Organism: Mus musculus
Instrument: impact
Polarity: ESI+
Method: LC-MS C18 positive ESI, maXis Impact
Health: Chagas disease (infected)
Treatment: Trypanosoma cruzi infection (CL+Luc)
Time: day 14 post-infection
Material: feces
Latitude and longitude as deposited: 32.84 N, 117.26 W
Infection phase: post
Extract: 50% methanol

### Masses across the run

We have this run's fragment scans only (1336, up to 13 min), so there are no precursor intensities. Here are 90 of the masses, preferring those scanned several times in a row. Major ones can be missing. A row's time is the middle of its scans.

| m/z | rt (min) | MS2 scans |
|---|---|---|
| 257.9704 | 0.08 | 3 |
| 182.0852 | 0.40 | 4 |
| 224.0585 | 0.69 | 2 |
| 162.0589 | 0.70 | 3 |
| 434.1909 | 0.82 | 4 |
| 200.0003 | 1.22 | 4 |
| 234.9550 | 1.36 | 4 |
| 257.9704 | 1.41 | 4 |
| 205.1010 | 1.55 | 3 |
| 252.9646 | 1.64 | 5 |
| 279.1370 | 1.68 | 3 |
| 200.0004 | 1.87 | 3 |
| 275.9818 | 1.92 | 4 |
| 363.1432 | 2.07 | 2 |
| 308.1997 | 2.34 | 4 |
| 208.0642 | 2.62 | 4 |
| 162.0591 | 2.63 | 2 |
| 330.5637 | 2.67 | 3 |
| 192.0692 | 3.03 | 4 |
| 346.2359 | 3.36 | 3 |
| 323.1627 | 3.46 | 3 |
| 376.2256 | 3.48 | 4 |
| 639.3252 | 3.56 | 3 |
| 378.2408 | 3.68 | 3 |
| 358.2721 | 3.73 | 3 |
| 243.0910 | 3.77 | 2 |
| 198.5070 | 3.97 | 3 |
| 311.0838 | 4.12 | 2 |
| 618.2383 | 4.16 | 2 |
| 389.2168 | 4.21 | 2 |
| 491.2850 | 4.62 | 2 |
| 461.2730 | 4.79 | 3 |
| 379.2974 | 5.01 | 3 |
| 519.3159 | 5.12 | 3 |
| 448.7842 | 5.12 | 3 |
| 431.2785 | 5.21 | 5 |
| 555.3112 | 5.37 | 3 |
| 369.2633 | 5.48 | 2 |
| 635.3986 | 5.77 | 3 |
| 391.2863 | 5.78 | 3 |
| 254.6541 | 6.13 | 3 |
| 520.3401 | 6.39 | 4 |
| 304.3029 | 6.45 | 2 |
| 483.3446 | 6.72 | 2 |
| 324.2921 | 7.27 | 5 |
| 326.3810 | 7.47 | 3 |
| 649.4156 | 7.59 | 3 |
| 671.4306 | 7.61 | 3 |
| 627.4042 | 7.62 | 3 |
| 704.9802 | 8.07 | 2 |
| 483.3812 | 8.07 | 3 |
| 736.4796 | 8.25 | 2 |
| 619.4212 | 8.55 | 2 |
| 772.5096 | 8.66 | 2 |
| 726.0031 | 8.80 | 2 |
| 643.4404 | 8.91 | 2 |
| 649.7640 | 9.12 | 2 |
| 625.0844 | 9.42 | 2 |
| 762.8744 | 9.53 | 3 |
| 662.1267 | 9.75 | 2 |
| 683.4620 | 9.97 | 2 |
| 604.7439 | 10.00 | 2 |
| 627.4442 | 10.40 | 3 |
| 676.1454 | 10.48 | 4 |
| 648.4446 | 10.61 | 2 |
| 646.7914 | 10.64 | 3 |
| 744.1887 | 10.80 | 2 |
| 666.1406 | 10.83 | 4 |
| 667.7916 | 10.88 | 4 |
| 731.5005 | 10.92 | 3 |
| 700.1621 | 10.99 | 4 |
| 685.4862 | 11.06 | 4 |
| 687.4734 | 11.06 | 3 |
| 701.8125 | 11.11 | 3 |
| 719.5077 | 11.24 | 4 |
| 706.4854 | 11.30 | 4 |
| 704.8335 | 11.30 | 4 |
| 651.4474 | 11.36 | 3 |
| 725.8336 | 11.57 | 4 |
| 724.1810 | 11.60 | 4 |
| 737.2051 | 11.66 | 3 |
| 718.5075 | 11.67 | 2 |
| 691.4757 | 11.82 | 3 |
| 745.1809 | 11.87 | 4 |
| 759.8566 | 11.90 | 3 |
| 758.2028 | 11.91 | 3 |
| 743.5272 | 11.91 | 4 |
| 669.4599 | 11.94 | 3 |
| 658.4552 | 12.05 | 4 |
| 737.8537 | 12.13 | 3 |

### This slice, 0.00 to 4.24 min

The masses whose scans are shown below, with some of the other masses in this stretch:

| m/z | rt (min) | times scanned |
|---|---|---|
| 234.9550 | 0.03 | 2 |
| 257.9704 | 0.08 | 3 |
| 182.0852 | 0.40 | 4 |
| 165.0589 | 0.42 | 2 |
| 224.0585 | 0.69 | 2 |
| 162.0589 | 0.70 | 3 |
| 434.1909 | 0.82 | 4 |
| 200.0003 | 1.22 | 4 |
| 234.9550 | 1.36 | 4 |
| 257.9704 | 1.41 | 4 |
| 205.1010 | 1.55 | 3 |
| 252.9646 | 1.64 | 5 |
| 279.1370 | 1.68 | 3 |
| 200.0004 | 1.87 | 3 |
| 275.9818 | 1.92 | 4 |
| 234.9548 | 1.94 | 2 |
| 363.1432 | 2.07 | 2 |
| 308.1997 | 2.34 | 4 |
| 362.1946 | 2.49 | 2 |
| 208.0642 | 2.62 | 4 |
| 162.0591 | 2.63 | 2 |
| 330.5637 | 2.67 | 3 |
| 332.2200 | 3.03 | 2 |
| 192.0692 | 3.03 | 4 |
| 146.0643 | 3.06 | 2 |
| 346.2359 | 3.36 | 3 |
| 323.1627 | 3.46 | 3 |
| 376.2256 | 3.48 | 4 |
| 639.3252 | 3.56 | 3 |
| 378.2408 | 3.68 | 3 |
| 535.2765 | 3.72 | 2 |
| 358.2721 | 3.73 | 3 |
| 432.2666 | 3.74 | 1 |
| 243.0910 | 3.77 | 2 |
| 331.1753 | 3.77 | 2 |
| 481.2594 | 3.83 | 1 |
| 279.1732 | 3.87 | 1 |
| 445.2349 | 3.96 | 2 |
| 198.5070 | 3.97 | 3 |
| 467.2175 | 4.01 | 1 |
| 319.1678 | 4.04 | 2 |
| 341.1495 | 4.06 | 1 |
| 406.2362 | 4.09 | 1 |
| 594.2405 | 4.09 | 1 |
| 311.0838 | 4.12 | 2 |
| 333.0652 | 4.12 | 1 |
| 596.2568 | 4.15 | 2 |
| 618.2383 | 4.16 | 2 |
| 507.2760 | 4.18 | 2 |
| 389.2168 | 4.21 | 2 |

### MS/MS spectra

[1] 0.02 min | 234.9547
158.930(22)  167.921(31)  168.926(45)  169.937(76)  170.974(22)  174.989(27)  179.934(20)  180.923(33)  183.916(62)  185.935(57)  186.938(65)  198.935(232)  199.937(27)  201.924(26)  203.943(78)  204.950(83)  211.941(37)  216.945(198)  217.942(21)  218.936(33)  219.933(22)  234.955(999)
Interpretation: Reads as inorganic or metal-containing ion. Estimated probability 0.80.

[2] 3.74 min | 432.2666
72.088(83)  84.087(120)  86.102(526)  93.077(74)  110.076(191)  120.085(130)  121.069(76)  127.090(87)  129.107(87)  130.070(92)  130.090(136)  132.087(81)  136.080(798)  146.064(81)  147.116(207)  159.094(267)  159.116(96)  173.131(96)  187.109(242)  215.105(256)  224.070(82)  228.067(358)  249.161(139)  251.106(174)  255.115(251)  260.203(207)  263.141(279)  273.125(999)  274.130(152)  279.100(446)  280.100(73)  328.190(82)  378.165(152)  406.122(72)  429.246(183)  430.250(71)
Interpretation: Formula: undetermined. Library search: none.

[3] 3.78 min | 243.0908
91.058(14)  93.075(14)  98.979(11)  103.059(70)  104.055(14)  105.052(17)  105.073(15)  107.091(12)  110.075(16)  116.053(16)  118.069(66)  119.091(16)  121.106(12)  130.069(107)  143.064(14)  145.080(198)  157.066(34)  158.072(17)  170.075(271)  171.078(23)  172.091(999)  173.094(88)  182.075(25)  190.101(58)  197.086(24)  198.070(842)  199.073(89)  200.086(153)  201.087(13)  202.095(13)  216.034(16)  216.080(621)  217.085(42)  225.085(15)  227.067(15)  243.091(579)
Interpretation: [M+H]+ of C12H10N4O2, probably lumichrome, Cc1cc2nc3[nH]c(=O)[nH]c(=O)c3nc2cc1C. Much of the strong signal is not assigned to this ion.

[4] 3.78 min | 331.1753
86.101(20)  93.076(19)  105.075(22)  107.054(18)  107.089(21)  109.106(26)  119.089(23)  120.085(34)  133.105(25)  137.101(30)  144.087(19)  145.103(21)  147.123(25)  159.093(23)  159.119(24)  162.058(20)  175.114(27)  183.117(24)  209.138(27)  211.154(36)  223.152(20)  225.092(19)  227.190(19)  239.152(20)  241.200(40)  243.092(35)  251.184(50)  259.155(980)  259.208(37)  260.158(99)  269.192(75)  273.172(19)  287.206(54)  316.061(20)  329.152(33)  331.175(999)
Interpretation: Tentative formulas, best first: C20H27O2S+ 0.10. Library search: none.

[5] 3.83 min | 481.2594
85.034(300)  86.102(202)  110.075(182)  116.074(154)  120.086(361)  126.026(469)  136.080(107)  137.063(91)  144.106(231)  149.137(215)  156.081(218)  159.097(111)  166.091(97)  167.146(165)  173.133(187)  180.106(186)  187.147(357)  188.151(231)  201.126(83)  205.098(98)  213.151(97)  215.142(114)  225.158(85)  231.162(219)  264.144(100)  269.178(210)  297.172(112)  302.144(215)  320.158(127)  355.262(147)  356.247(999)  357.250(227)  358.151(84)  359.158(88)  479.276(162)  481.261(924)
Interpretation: Likely formula C21H40N2O8S ([M+H]+, ion C21H41N2O8S+). This scan alone may not settle the call. Estimated probability 0.88.
Structure candidates for C21H40N2O8S [M+H]+, most likely first:
  C[N+](C)(C)CC(CC(=O)[O-])OC(=O)CCCCCCCCCCC(=O)NCCS(=O)(=O)O (in silico), p=18%
  none of these, p=82%
Assigned peaks:
  m/z 481.261 C21H41N2O8S+ precursor
  m/z 356.247 C19H34NO5+
  m/z 355.262 C19H35N2O4+
  m/z 320.158 C14H26NO5S+
  m/z 302.144 C14H24NO4S+
  m/z 269.178 C15H25O4+
  m/z 231.162 C12H23O4+
  m/z 215.142 C10H19N2O3+
  m/z 213.151 C12H21O3+
  m/z 205.098 C11H13N2O2+
  m/z 201.126 C9H17N2O3+
  m/z 180.106 C7H18NO2S+
  m/z 173.133 C13H17+
  m/z 166.091 C6H16NO2S+
  m/z 159.097 C7H15N2S+
  m/z 156.081 C11H10N+
  m/z 137.063 C5H13O2S+
  m/z 136.080 C5H14NOS+
  m/z 120.086 C5H14NS+

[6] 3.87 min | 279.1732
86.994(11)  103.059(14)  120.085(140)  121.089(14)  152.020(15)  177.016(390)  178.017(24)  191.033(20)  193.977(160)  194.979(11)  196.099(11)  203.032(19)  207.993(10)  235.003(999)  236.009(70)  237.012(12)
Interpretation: Ion formula probably C15H23N2O3+. This scan alone may not settle the call. Much of the strong signal is not assigned to this ion.

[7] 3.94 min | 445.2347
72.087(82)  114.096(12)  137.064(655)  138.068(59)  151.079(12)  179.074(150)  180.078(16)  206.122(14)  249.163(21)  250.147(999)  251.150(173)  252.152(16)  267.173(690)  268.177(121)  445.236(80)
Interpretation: Tentatively JBIR-94, COc1cc(CCC(=O)NCCCCNC(=O)CCc2ccc(O)c(OC)c2)ccc1O (C24H32N2O6, [M+H]+). Estimated probability 0.67. Class: Phenols.
Structure candidates for C24H32N2O6 [M+H]+, most likely first:
  JBIR-94, COc1cc(CCC(=O)NCCCCNC(=O)CCc2ccc(O)c(OC)c2)ccc1O, p=67%
  none of these, p=33%
Assigned peaks:
  m/z 445.236 C24H33N2O6+ precursor
  m/z 267.173 C14H23N2O3+
  m/z 250.147 C14H20NO3+

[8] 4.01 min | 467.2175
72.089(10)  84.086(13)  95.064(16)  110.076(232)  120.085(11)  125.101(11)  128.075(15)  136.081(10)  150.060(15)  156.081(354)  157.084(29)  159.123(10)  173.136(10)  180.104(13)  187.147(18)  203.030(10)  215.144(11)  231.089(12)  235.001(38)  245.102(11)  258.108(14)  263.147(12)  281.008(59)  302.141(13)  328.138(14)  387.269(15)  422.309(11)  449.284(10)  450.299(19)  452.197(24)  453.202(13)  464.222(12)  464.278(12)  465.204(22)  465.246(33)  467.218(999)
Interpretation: Comes out with scan 7, and together they fit one molecule, C24H32N2O6, as [M+H]+ there and [M+Na]+ here. That would make the ion C24H32N2NaO6+.

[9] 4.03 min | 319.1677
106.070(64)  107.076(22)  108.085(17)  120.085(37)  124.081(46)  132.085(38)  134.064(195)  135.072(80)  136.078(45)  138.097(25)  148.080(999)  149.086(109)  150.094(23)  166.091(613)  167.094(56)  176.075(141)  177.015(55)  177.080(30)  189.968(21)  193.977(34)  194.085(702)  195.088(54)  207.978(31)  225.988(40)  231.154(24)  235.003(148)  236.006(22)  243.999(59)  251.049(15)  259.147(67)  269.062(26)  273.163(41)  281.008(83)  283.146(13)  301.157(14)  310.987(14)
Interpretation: Ion formula probably C17H23N2O4+. This scan alone may not settle the call. Much of the strong signal is not assigned to this ion.

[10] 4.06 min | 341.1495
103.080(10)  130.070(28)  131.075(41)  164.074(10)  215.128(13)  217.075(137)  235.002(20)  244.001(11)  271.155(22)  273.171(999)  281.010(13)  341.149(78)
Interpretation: Ion formula C17H22N2NaO4+; adduct and structure open. This ion alone may not settle the call. Much of the strong signal is not assigned to this ion.

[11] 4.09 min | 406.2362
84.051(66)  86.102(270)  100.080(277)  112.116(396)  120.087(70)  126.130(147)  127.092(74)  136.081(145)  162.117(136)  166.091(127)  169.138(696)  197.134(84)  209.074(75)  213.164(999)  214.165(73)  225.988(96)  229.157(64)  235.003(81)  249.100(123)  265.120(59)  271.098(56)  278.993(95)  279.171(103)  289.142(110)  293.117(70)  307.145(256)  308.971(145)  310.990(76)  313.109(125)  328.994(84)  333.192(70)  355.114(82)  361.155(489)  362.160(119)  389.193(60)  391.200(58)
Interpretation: Ion formula probably C21H32N3O5+. This scan alone may not settle the call. Much of the strong signal is not assigned to this ion.

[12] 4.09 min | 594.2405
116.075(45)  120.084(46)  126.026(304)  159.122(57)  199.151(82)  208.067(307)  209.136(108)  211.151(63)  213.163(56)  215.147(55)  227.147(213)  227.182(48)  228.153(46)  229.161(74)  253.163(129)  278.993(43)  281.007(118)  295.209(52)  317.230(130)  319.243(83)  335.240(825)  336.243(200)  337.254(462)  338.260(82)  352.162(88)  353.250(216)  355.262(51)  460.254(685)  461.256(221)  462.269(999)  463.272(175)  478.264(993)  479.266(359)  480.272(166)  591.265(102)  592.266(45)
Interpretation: Likely formula C26H43NO10S2 ([M+H]+, ion C26H44NO10S2+). Estimated probability 0.83. Class: Steroids and steroid derivatives.
Structure candidates for C26H43NO10S2 [M+H]+, most likely first:
  CC(CCC(=O)NCCS(=O)(=O)O)C1CCC2C3C(=O)CC4CC(OS(=O)(=O)O)CCC4(C)C3CC(O)C12C (in silico), p=4%
  CC(CCC(=O)NCCS(=O)(=O)O)C1CCC2C3C(OS(=O)(=O)O)CC4CC(=O)CCC4(C)C3CC(O)C12C (in silico), p=3%
  CC(CCC(=O)NCCS(=O)(=O)O)C1CCC2C3C(O)CC4CC(=O)CCC4(C)C3CC(OS(=O)(=O)O)C12C (in silico), p=3%
  none of these, p=90%
Assigned peaks:
  m/z 337.254 C24H33O+
  m/z 319.243 C24H31+
  m/z 253.163 C15H25OS+
  m/z 227.182 C17H23+
  m/z 215.147 C12H23OS+
  m/z 213.163 C16H21+
  m/z 211.151 C13H23S+
  m/z 209.136 C13H21S+
  m/z 208.067 C7H14NO4S+
  m/z 199.151 C12H23S+
  m/z 159.122 C9H19S+
  m/z 120.084 C5H14NS+

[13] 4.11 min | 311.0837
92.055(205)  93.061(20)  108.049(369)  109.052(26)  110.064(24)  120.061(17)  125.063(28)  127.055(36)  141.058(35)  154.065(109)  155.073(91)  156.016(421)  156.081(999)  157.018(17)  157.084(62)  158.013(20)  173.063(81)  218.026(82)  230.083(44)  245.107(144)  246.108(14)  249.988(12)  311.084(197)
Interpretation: [M+H]+ of C12H14N4O4S, probably Sulfadimethoxine, COc1cc(NS(=O)(=O)c2ccc(N)cc2)nc(OC)n1. Estimated probability 0.79. Class: Benzene and substituted derivatives.
Structure candidates for C12H14N4O4S [M+H]+, most likely first:
  Sulfadimethoxine, COc1cc(NS(=O)(=O)c2ccc(N)cc2)nc(OC)n1, p=79%
  sulphamoprine, COc1cc(OC)nc(NS(=O)(=O)c2ccc(N)cc2)n1, p=9%
  Sulfadoxine, COc1ncnc(NS(=O)(=O)c2ccc(N)cc2)c1OC, p=5%
  none of these, p=7%
Assigned peaks:
  m/z 311.084 C12H15N4O4S+ precursor
  m/z 245.107 C12H13N4O2+ (H2O2S lost)
  m/z 218.026 C6H8N3O4S+ (*S(=O)(=O)Nc1cc(OC)nc(OC)n1)
  m/z 156.081 C11H10N+
  m/z 108.049 C3H10NOS+
  m/z 92.055 C3H10NS+

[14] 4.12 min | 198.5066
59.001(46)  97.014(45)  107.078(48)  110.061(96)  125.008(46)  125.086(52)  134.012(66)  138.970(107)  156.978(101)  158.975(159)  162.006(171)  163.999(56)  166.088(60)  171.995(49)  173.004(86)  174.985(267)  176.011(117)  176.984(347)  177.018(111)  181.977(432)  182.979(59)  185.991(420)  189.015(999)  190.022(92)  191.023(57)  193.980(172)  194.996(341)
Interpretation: Reads as inorganic or metal-containing ion. This scan alone may not settle the call. Estimated probability 0.74.

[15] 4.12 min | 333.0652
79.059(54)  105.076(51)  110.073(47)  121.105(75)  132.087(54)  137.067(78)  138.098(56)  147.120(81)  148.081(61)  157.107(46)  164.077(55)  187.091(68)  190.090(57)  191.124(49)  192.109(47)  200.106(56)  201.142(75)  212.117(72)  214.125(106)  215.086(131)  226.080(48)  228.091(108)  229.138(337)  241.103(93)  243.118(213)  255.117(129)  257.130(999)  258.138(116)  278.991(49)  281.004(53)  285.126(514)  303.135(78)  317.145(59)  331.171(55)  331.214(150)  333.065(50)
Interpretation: Comes out with scan 13, and together they fit one molecule, C12H14N4O4S, as [M+H]+ there and [M+Na]+ here. That would make the ion C12H14N4NaO4S+.

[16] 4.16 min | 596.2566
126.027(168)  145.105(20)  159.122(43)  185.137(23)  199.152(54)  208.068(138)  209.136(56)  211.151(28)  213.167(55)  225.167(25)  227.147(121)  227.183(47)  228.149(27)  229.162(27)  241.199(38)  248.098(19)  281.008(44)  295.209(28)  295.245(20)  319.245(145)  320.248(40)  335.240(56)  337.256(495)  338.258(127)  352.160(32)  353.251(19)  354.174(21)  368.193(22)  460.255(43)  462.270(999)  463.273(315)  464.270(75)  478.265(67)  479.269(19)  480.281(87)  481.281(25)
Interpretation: [M+H]+ of C26H45NO10S2; a weak lead is 3-Sulfocholyltaurine, CC(CCC(=O)NCCS(=O)(=O)O)C1CCC2C3C(O)CC4CC(OS(=O)(=O)O)CCC4(C)C3CC(O)C12C or something close to it. Estimated probability 0.53.
Structure candidates for C26H45NO10S2 [M+H]+, most likely first:
  3-Sulfocholyltaurine, CC(CCC(=O)NCCS(=O)(=O)O)C1CCC2C3C(O)CC4CC(OS(=O)(=O)O)CCC4(C)C3CC(O)C12C, p=40%
  CC(CCC(=O)NCCS(=O)(=O)O)C1CCC2C3C(OS(=O)(=O)O)CC4CC(O)CCC4(C)C3CC(O)C12C, p=13%
  CC(CCC(=O)NCCS(=O)(=O)O)C1CCC2C3C(OS(=O)(=O)O)C(O)C4CC(O)CCC4(C)C3CCC12C, p=6%
  none of these, p=41%
Assigned peaks:
  m/z 227.183 C14H27S+
  m/z 213.167 C13H25S+
  m/z 209.136 C13H21S+
  m/z 199.152 C12H23S+
  m/z 159.122 C9H19S+

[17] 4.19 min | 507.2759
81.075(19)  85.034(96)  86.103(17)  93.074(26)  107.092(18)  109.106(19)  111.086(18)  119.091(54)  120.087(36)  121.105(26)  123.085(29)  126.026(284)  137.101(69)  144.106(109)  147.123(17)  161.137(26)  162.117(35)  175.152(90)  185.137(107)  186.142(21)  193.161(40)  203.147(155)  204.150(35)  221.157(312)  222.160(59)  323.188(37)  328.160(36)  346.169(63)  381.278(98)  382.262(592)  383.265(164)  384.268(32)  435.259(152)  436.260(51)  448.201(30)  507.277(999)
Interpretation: Ion formula probably C23H43N2O8S+. Estimated probability 0.51.
Assigned peaks:
  m/z 507.277 C23H43N2O8S+ precursor
  m/z 448.201 C20H34NO8S+ (C3H9N lost)
  m/z 435.259 C20H39N2O6S+ (C3H4O2 lost)
  m/z 346.169 C16H28NO5S+
  m/z 328.160 C16H26NO4S+
  m/z 221.157 C11H25O2S+
  m/z 203.147 C11H23OS+
  m/z 193.161 C13H21O+
  m/z 185.137 C11H21S+
  m/z 161.137 C9H21S+
  m/z 119.091 C6H15S+

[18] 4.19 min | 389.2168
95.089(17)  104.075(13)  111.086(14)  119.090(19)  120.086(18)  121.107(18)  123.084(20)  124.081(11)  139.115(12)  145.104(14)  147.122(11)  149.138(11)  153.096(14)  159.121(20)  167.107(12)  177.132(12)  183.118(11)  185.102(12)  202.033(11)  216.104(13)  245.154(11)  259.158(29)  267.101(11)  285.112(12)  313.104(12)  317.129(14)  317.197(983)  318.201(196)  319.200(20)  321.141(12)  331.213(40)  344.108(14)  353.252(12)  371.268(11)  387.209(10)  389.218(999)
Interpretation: Likely formula C17H34O8 ([M+Na]+, ion C17H34NaO8+). This scan alone may not settle the call. Estimated probability 0.75.
Structure candidates for C17H34O8 [M+Na]+, most likely first:
  CCCCOCCOCCOCCOCCOCCOCCC(=O)O, p=23%
  none of these, p=77%

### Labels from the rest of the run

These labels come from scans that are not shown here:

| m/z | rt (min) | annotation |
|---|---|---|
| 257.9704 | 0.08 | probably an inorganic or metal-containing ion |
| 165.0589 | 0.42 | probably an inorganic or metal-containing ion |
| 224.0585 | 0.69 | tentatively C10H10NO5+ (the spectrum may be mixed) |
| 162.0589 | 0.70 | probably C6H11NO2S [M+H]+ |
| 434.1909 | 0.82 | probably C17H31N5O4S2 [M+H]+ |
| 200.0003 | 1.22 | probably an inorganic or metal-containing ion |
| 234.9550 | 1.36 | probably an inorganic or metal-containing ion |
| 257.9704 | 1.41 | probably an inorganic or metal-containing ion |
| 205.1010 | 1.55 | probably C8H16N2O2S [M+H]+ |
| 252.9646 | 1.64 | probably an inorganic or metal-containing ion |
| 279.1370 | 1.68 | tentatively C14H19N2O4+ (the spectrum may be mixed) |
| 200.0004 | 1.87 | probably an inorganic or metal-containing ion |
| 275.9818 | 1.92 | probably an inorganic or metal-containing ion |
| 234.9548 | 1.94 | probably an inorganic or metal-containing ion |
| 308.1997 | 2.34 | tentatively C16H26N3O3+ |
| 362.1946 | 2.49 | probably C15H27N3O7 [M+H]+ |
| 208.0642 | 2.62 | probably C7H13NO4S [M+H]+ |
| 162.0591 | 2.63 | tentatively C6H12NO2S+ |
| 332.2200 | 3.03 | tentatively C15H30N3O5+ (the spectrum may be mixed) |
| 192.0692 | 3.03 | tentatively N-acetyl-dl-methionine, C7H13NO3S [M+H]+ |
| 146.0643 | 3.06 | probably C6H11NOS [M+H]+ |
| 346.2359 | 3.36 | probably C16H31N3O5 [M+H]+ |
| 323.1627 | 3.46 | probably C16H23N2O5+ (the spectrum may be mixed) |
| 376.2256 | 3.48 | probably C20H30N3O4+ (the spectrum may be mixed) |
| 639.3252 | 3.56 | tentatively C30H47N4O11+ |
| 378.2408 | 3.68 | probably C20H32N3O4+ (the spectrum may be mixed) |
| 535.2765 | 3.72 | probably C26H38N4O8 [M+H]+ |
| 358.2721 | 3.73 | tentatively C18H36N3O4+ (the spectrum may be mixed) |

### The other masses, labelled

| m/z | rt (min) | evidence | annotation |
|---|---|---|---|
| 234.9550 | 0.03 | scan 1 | probably an inorganic or metal-containing ion |
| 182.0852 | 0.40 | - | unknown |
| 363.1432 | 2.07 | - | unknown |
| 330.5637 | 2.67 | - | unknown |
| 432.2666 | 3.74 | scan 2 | unknown |
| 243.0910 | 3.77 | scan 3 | likely lumichrome, C12H10N4O2 [M+H]+ (the spectrum may be mixed) |
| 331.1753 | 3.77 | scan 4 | unknown |
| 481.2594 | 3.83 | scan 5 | probably C21H40N2O8S [M+H]+ |
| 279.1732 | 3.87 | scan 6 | tentatively C15H23N2O3+ (the spectrum may be mixed) |
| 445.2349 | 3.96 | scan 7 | tentatively JBIR-94, C24H32N2O6 [M+H]+ |
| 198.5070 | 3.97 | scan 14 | probably an inorganic or metal-containing ion |
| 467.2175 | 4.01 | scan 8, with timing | probably [M+Na]+ of the molecule that gives 445.2349 (tentatively JBIR-94) |
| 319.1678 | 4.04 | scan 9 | tentatively C17H23N2O4+ (the spectrum may be mixed) |
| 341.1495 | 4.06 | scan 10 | probably C17H22N2NaO4+ (the spectrum may be mixed) |
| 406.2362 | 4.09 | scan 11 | tentatively C21H32N3O5+ (the spectrum may be mixed) |
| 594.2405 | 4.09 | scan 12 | probably C26H43NO10S2 [M+H]+ |
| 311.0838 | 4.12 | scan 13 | likely Sulfadimethoxine, C12H14N4O4S [M+H]+, often an added standard |
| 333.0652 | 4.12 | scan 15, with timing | probably [M+Na]+ of the molecule that gives 311.0838 (likely Sulfadimethoxine), often an added standard |
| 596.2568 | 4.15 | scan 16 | tentatively 3-Sulfocholyltaurine or an isomer, C26H45NO10S2 [M+H]+ |
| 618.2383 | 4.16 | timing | probably [M+Na]+ of the molecule that gives 596.2568 (tentatively 3-Sulfocholyltaurine or an isomer) |
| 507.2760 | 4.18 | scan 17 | tentatively C23H43N2O8S+ |
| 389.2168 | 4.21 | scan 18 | probably C17H34O8 [M+Na]+ |

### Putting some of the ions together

- At 3.96 min, 2 masses probably come from one molecule, tentatively JBIR-94 (C24H32N2O6): 445.2349 [M+H]+ and 467.2175 [M+Na]+.
- At 4.12 min, 2 masses probably come from one molecule, likely Sulfadimethoxine (C12H14N4O4S), often an added standard: 311.0838 [M+H]+ and 333.0652 [M+Na]+.
- At 4.15 min, 2 masses probably come from one molecule, tentatively 3-Sulfocholyltaurine or an isomer (C26H45NO10S2): 596.2568 [M+H]+ and 618.2383 [M+Na]+.